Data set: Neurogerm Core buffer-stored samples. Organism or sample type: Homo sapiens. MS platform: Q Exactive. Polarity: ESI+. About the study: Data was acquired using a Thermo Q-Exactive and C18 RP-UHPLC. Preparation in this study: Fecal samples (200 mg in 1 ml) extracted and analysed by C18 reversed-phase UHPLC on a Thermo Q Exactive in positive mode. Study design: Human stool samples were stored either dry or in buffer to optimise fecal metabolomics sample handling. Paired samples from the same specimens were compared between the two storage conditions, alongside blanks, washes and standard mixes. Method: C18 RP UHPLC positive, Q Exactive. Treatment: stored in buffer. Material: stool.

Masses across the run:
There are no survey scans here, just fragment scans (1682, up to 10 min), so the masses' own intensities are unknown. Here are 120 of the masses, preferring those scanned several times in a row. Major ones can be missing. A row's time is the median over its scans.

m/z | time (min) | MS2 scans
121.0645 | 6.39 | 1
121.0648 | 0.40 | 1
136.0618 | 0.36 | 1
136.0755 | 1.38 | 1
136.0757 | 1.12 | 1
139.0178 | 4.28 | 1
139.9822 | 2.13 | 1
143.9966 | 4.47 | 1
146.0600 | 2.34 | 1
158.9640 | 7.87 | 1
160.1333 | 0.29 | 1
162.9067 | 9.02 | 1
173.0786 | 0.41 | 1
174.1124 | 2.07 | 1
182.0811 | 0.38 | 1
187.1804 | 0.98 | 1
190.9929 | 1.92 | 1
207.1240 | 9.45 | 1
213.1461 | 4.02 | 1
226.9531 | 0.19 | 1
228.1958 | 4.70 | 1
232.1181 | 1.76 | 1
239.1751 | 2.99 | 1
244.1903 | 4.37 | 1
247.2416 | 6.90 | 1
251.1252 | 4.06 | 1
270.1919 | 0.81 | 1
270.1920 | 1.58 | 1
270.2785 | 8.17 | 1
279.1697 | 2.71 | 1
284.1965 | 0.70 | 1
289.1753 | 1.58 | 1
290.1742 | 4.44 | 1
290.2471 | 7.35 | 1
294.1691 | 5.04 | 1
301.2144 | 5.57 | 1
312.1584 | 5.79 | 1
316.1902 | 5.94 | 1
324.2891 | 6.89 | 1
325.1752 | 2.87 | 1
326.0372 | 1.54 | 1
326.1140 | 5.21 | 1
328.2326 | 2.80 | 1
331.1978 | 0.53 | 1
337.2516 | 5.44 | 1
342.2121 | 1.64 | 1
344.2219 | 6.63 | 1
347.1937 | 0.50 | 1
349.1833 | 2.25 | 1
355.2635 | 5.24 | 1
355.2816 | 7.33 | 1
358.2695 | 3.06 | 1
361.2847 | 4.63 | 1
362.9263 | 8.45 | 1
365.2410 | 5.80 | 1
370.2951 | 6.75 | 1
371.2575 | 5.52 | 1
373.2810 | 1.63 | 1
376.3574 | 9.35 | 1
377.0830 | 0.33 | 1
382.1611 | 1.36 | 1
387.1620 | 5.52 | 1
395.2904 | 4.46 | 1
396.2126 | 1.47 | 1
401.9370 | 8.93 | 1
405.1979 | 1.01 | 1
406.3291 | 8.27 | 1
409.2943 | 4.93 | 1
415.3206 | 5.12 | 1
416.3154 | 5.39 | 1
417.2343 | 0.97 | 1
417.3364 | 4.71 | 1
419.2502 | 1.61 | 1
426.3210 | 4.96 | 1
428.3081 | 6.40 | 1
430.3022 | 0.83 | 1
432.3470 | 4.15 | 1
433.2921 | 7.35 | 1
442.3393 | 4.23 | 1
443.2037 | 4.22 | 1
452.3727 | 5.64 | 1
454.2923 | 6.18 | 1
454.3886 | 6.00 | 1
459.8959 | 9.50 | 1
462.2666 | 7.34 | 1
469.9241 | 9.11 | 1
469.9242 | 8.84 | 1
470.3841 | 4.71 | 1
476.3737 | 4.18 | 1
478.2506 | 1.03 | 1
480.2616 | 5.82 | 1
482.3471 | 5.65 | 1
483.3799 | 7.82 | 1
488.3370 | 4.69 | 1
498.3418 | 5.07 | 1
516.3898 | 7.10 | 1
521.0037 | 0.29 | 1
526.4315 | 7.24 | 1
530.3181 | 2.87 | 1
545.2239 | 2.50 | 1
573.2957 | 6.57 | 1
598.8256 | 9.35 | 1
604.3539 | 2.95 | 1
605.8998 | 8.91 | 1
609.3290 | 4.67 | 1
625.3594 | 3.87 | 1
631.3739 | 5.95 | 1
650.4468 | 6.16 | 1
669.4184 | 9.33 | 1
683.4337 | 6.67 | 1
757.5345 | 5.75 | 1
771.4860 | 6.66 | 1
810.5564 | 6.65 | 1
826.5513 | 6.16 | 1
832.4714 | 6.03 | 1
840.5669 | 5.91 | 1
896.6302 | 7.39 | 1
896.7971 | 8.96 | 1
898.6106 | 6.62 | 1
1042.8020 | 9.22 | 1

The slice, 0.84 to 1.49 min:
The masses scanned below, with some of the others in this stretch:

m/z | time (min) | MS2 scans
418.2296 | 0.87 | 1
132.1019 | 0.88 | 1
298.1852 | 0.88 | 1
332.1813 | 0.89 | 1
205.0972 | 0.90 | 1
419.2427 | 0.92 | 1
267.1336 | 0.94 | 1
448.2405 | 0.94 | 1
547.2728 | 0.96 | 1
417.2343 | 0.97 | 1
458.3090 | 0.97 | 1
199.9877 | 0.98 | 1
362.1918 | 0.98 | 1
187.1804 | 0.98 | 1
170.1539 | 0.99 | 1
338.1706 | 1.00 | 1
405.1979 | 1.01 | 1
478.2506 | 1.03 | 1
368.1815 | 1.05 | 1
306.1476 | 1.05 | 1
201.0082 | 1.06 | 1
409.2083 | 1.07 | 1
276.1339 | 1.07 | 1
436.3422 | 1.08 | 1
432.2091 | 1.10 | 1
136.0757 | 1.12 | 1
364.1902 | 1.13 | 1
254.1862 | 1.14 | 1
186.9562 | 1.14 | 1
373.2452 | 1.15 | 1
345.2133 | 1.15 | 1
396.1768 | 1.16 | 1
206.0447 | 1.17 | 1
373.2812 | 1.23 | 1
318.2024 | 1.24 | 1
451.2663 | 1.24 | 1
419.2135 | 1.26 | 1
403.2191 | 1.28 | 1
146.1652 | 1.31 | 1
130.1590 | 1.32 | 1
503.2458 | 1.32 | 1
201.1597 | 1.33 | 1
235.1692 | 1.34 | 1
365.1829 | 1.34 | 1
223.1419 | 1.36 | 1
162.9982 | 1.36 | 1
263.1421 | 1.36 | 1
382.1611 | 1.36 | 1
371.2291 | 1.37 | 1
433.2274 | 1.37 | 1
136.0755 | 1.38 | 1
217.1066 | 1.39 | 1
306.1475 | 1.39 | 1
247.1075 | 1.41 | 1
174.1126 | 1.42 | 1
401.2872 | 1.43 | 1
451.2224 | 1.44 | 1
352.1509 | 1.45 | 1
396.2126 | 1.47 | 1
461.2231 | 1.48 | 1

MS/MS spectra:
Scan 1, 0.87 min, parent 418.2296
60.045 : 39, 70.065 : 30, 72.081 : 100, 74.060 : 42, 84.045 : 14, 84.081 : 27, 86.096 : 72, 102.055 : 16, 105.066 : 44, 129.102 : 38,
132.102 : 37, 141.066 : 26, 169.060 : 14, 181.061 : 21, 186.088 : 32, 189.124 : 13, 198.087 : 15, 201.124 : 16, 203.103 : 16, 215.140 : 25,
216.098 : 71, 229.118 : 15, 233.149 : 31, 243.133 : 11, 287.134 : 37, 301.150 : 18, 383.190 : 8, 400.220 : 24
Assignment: Mass differences fit H2O to 400.220. Assigned product ions: 86.096 C5H12N+, 72.081 C4H10N+. Tentative composition C17H32N5O7+.

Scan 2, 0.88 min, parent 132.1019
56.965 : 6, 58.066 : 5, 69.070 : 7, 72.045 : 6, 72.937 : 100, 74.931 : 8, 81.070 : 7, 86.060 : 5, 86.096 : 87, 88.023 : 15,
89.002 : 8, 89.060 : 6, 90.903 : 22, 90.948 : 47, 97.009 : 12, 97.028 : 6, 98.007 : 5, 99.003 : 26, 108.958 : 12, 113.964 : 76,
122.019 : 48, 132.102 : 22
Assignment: Mass differences fit CH2O2 to 86.096. Assigned ions: 89.060 C4H9O2+, 86.096 C5H12N+, 86.060 C4H8NO+, 72.045 C3H6NO+, 69.070 C5H9+, 58.066 C3H8N+. Ion formula C6H14NO2+; adduct and structure open. Much of the strong signal is not assigned to this ion.

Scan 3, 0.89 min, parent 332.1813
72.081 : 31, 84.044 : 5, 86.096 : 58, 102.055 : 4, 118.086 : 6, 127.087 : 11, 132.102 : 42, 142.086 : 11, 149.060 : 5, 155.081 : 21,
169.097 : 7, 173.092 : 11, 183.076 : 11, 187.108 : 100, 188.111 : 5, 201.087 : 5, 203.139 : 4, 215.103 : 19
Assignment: Tentatively Asp-Val-Val, CC(C)C(NC(=O)C(NC(=O)C(N)CC(=O)O)C(C)C)C(=O)O or a related isomer (C14H25N3O6, [M+H]+). Class: Polypeptides.

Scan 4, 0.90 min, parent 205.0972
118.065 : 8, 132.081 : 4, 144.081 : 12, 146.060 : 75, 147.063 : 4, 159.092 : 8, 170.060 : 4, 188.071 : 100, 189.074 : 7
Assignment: Losses: H3N (ammonia) to 188.071, CH2O2 (formic acid (or H2O + CO)) to 159.092. Marker ions: 159.092 tryptophan immonium. C11H12N2O2, seen as [M+H]+. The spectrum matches Tryptophan, NC(Cc1c[nH]c2ccccc12)C(=O)O (MSI level 2). The spectrum does not separate it from O=C(O)CNCc1c[nH]c2ccccc12. (Indoles and derivatives)

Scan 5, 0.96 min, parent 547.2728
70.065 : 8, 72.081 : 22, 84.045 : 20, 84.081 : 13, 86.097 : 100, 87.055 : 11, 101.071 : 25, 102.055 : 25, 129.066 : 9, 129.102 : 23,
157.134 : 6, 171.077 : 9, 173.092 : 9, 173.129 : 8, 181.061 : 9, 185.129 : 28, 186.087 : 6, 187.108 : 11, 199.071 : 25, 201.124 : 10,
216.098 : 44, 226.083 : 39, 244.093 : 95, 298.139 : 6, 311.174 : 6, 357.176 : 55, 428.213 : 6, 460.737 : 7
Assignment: Fragments with one fitting formula: 129.102 C6H13N2O+, 102.055 C4H8NO2+, 101.071 C4H9N2O+, 86.097 C5H12N+, 72.081 C4H10N+. Ranked ion formulas (unconfirmed): C20H44N4O11P+ 0.21.

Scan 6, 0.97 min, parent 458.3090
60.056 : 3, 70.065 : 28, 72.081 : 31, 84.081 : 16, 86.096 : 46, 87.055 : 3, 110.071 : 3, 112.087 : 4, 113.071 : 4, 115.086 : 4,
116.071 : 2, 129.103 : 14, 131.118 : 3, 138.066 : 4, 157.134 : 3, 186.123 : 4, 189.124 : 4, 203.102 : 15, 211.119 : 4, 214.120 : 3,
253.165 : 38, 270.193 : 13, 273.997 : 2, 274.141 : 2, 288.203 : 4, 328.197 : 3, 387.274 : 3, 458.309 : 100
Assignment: Fragments with one fitting formula: 129.103 C6H13N2O+, 86.096 C5H12N+, 84.081 C5H10N+, 72.081 C4H10N+, 70.065 C4H8N+.

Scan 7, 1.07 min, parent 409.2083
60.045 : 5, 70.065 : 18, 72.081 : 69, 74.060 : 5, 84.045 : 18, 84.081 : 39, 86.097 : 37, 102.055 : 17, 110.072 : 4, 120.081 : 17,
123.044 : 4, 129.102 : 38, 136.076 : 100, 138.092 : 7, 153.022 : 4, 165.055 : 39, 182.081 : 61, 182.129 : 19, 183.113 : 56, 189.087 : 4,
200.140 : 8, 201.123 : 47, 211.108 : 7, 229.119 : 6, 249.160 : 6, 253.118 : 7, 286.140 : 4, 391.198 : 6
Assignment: Assigned ions: 182.081 C9H12NO3+, 136.076 C8H10NO+, 72.081 C4H10N+. Tentatively Leu-Asn-Tyr, CC(C)CC(N)C(=O)NC(CC(N)=O)C(=O)NC(Cc1ccc(O)cc1)C(=O)O or a related isomer (C19H28N4O6, [M+H]+).

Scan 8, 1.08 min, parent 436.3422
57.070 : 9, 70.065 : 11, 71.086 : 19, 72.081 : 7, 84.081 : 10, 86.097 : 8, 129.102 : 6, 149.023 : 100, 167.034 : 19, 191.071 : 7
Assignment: Assigned ions: 149.023 C8H5O3+, 71.086 C5H11+. C26H46NO4+; most likely C26H42O4 as [M+NH4]+. No structure assigned.

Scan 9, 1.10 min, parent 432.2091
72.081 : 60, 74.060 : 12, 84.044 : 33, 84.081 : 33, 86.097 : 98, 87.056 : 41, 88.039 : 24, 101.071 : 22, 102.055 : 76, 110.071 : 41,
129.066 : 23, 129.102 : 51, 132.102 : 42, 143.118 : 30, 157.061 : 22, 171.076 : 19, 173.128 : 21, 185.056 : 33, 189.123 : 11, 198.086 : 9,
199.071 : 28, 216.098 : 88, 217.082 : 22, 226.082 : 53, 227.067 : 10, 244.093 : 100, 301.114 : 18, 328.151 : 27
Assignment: Fragments with one fitting formula: 129.102 C6H13N2O+, 102.055 C4H8NO2+, 87.056 C3H7N2O+, 86.097 C5H12N+, 72.081 C4H10N+.

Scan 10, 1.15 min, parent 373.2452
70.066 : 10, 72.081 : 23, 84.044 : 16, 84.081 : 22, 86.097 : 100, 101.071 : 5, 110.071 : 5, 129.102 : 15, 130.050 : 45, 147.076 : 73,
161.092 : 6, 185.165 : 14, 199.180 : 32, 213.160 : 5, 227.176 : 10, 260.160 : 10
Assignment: Peaks explained: 147.076 C5H11N2O3+, 86.097 C5H12N+. Tentatively Ile-Ile-Gln, CCC(C)C(N)C(=O)NC(C(=O)NC(CCC(N)=O)C(=O)O)C(C)CC or a related isomer (C17H32N4O5, [M+H]+).
Chance of each structure for C17H32N4O5 [M+H]+:
Ile-Ile-Gln, CCC(C)C(N)C(=O)NC(C(=O)NC(CCC(N)=O)C(=O)O)C(C)CC 0.12
Ile-Leu-Gln, CCC(C)C(N)C(=O)NC(CC(C)C)C(=O)NC(CCC(N)=O)C(=O)O 0.04
Leu-Leu-Gln, CC(C)CC(N)C(=O)NC(CC(C)C)C(=O)NC(CCC(N)=O)C(=O)O 0.03
something else 0.81

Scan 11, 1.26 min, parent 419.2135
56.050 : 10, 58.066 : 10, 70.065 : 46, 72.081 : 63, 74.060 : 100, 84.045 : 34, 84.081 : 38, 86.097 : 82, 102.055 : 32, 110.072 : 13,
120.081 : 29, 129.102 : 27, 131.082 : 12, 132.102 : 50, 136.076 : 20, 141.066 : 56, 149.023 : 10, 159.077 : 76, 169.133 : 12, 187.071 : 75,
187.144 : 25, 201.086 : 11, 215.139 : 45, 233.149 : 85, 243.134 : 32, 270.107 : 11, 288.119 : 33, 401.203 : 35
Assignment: Mass differences fit H2O to 401.203. Assigned ions: 233.149 C10H21N2O4+, 86.097 C5H12N+, 74.060 C3H8NO+. C17H31N4O8+; most likely C17H30N4O8 as [M+H]+. No structure assigned.

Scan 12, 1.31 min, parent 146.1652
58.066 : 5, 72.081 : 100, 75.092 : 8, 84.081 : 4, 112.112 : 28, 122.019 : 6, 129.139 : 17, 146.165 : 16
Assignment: Losses: H3N (ammonia) to 129.139. Putatively spermidine (C7H19N3, [M+H]+): NCCCCNCCCN. Compound class: Organic nitrogen compounds / Organonitrogen compounds.

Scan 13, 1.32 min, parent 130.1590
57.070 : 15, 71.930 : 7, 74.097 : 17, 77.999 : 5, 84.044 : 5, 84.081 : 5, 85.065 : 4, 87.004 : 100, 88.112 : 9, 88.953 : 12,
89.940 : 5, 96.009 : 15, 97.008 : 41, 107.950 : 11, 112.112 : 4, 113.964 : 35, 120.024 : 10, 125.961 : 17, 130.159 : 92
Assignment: Mass differences fit C4H8 to 74.097. Tentative composition C8H20N+. This scan alone may not settle the call. Much of the strong signal is not assigned to this ion.

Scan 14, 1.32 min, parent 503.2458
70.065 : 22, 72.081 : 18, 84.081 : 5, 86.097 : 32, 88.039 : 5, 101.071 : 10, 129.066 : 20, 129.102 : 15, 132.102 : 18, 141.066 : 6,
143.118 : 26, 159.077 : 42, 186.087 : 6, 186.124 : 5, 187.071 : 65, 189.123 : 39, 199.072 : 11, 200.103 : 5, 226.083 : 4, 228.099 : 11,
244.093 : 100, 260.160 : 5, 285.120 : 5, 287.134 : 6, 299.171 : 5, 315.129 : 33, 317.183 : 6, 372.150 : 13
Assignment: Assigned product ions: 244.093 C9H14N3O5+, 187.071 C7H11N2O4+, 159.077 C6H11N2O3+. C20H35N6O9+; most likely C20H34N6O9 as [M+H]+. No structure assigned.

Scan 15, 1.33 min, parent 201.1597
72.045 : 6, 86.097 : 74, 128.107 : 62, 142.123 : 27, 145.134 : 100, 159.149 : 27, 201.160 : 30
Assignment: Neutral losses: C2H2O (ketene) to 159.149. [M+H]+ of C10H20N2O2; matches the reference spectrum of C(C)(=O)NCCCCCNC(=O)CC.

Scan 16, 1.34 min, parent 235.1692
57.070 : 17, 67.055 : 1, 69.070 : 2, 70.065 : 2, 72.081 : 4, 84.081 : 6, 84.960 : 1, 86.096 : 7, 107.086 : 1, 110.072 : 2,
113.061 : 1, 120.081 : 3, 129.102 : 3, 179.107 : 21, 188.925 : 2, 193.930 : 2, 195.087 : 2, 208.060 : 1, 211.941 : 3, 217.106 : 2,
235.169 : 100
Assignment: Mass differences fit C4H8 to 179.107. Fragments with one fitting formula: 86.096 C5H12N+, 84.081 C5H10N+, 72.081 C4H10N+, 70.065 C4H8N+, 57.070 C4H9+.

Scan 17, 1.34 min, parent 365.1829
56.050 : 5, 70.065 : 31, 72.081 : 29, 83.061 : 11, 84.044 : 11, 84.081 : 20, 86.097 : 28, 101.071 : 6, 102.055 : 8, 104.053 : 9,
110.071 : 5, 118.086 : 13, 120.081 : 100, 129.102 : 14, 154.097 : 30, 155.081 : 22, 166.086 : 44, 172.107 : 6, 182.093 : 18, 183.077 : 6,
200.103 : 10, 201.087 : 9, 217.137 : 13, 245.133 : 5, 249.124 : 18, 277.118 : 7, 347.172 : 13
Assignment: Mass differences fit H2O to 347.172. Assigned ions: 166.086 C9H12NO2+, 154.097 C7H12N3O+, 120.081 C8H10N+, 86.097 C5H12N+, 72.081 C4H10N+, 70.065 C4H8N+. [M+H]+ of C17H24N4O5; probably Gln-Ala-Phe, CC(NC(=O)C(N)CCC(N)=O)C(=O)NC(Cc1ccccc1)C(=O)O or a near isomer. Class: Polypeptides.

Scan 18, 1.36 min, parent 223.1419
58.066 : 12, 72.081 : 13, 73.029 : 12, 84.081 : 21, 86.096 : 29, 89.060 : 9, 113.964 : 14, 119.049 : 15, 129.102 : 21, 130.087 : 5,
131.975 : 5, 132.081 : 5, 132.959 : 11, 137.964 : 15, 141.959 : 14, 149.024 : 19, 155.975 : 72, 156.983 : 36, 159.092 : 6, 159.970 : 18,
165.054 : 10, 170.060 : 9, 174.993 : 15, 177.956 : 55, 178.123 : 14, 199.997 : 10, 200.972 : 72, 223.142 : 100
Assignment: Comes out with scan 15, and together they fit one molecule, C10H20N2O2, as [M+H]+ there and [M+Na]+ here. So this ion is probably C10H20N2NaO2+.

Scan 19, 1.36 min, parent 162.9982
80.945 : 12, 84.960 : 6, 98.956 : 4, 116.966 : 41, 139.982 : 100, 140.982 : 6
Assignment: Likely inorganic or metal-containing ion.

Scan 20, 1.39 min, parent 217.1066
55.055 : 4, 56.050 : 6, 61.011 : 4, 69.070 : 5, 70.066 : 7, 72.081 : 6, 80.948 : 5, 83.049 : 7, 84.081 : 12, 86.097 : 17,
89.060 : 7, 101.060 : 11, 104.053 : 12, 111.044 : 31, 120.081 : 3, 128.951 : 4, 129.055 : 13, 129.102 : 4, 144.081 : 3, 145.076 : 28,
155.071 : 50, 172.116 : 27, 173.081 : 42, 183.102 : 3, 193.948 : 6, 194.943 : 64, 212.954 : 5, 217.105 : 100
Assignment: Fragments with one fitting formula: 155.071 C8H11O3+, 145.076 C9H9N2+, 129.055 C6H9O3+, 111.044 C6H7O2+, 86.097 C5H12N+.

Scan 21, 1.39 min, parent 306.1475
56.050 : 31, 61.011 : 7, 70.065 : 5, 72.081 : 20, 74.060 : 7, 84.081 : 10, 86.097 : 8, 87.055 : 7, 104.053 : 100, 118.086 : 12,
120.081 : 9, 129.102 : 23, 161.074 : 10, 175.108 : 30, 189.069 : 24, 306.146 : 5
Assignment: Fragment formulas: 104.053 C4H10NS+, 56.050 C3H6N+. [M+H]+ of C12H23N3O4S; probably Met-Gly-Val, CSCCC(N)C(=O)NCC(=O)NC(C(=O)O)C(C)C or a near isomer. Class: Carboxylic acids and derivatives.

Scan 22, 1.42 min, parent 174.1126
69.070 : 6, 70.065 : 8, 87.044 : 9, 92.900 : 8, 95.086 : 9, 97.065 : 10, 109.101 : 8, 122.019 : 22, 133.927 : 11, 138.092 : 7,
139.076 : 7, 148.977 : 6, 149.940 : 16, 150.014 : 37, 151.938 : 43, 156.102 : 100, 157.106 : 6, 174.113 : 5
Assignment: Mass differences fit H2O to 156.102. Peaks explained: 156.102 C8H14NO2+, 97.065 C6H9O+, 87.044 C4H7O2+. Ion formula C8H16NO3+; adduct and structure open. Much of the strong signal is not assigned to this ion.

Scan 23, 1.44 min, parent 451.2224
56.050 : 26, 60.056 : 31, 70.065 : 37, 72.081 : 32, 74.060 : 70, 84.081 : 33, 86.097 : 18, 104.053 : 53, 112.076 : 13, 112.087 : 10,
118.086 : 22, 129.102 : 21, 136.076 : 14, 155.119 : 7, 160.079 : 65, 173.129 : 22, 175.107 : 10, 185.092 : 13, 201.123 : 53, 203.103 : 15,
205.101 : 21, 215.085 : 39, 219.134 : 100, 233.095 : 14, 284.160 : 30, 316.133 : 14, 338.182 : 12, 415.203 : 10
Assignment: Mass differences fit 2 H2O to 415.203. Fragments with one fitting formula: 84.081 C5H10N+, 74.060 C3H8NO+, 72.081 C4H10N+, 70.065 C4H8N+, 56.050 C3H6N+.

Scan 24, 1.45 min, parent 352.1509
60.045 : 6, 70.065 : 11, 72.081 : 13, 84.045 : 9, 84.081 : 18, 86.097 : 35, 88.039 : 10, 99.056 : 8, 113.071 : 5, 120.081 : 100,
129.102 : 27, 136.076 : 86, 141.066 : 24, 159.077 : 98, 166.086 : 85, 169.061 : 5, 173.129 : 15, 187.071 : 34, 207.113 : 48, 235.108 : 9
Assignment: Assigned product ions: 166.086 C9H12NO2+, 159.077 C6H11N2O3+, 136.076 C8H10NO+, 120.081 C8H10N+. [M+H]+ of C16H21N3O6; probably Glu-Gly-Phe, NC(CCC(=O)O)C(=O)NCC(=O)NC(Cc1ccccc1)C(=O)O or a near isomer.

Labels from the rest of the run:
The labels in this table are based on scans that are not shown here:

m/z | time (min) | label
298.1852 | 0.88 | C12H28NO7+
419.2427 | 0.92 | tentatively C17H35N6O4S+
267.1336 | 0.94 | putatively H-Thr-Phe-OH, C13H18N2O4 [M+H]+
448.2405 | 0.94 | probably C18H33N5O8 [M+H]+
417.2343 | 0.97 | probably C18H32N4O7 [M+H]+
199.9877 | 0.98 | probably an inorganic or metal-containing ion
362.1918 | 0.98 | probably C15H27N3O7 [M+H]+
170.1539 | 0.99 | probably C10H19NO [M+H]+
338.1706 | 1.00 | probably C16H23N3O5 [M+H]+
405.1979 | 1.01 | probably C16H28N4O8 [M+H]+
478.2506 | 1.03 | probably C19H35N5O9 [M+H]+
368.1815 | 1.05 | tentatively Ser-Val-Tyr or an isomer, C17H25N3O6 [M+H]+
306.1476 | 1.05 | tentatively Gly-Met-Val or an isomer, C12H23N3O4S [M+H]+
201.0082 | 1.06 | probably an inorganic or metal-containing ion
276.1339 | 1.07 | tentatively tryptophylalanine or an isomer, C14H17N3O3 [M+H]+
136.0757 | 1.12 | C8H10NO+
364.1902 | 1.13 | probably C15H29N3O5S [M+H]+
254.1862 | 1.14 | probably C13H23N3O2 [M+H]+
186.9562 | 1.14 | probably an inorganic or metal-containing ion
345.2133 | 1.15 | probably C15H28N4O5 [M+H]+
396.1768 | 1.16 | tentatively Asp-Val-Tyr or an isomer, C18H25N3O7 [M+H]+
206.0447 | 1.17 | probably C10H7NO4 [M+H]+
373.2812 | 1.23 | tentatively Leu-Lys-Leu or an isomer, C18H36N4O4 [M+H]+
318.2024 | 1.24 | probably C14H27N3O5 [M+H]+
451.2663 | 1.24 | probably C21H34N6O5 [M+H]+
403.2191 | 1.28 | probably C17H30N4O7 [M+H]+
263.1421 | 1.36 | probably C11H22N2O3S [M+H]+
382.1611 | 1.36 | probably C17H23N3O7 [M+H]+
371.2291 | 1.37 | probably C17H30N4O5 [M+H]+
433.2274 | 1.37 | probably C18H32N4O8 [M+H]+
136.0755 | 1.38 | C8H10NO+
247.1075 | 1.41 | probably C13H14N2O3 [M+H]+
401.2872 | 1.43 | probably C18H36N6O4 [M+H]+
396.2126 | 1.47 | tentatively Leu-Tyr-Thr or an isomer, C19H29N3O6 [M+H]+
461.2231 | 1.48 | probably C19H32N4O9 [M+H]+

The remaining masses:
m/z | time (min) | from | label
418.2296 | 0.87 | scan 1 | tentatively C17H32N5O7+
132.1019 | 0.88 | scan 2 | probably C6H14NO2+ (the spectrum may be mixed)
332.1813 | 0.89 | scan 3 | tentatively Asp-Val-Val or an isomer, C14H25N3O6 [M+H]+
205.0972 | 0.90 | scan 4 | putatively Tryptophan or an isomer, C11H12N2O2 [M+H]+
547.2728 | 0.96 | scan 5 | not assigned
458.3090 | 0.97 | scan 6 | not assigned
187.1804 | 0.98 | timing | probably [M+NH4]+ of the molecule that gives 170.1539 (C10H19NO)
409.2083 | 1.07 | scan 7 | tentatively Leu-Asn-Tyr or an isomer, C19H28N4O6 [M+H]+
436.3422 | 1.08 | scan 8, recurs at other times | probably C26H42O4 [M+NH4]+ (perhaps background, or a peak's tail)
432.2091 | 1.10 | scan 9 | not assigned
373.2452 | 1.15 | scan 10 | tentatively Ile-Ile-Gln or an isomer, C17H32N4O5 [M+H]+
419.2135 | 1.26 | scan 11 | probably C17H30N4O8 [M+H]+
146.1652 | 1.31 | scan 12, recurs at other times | putatively spermidine, C7H19N3 [M+H]+ (perhaps background, or a peak's tail)
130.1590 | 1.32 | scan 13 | tentatively C8H20N+ (the spectrum may be mixed)
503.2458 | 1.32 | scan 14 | probably C20H34N6O9 [M+H]+
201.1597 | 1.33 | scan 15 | putatively CCC(=O)NCCCCCNC(C)=O, C10H20N2O2 [M+H]+
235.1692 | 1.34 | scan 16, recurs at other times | not assigned (perhaps background, or a peak's tail)
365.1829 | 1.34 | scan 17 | likely Gln-Ala-Phe or an isomer, C17H24N4O5 [M+H]+
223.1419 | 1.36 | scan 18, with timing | probably [M+Na]+ of the molecule that gives 201.1597 (putatively CCC(=O)NCCCCCNC(C)=O)
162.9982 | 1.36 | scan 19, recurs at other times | probably an inorganic or metal-containing ion (perhaps background, or a peak's tail)
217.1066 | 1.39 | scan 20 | not assigned
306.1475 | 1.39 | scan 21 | likely Met-Gly-Val or an isomer, C12H23N3O4S [M+H]+
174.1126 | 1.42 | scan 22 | probably C8H16NO3+ (the spectrum may be mixed)
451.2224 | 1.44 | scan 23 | not assigned
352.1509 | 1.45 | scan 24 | likely Glu-Gly-Phe or an isomer, C16H21N3O6 [M+H]+

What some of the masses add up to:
- At 0.99 min, 2 masses probably come from one molecule, C10H19NO: 170.1539 [M+H]+ and 187.1804 [M+NH4]+.
- At 1.33 min, 2 masses probably come from one molecule, putatively CCC(=O)NCCCCCNC(C)=O (C10H20N2O2): 201.1597 [M+H]+ and 223.1419 [M+Na]+.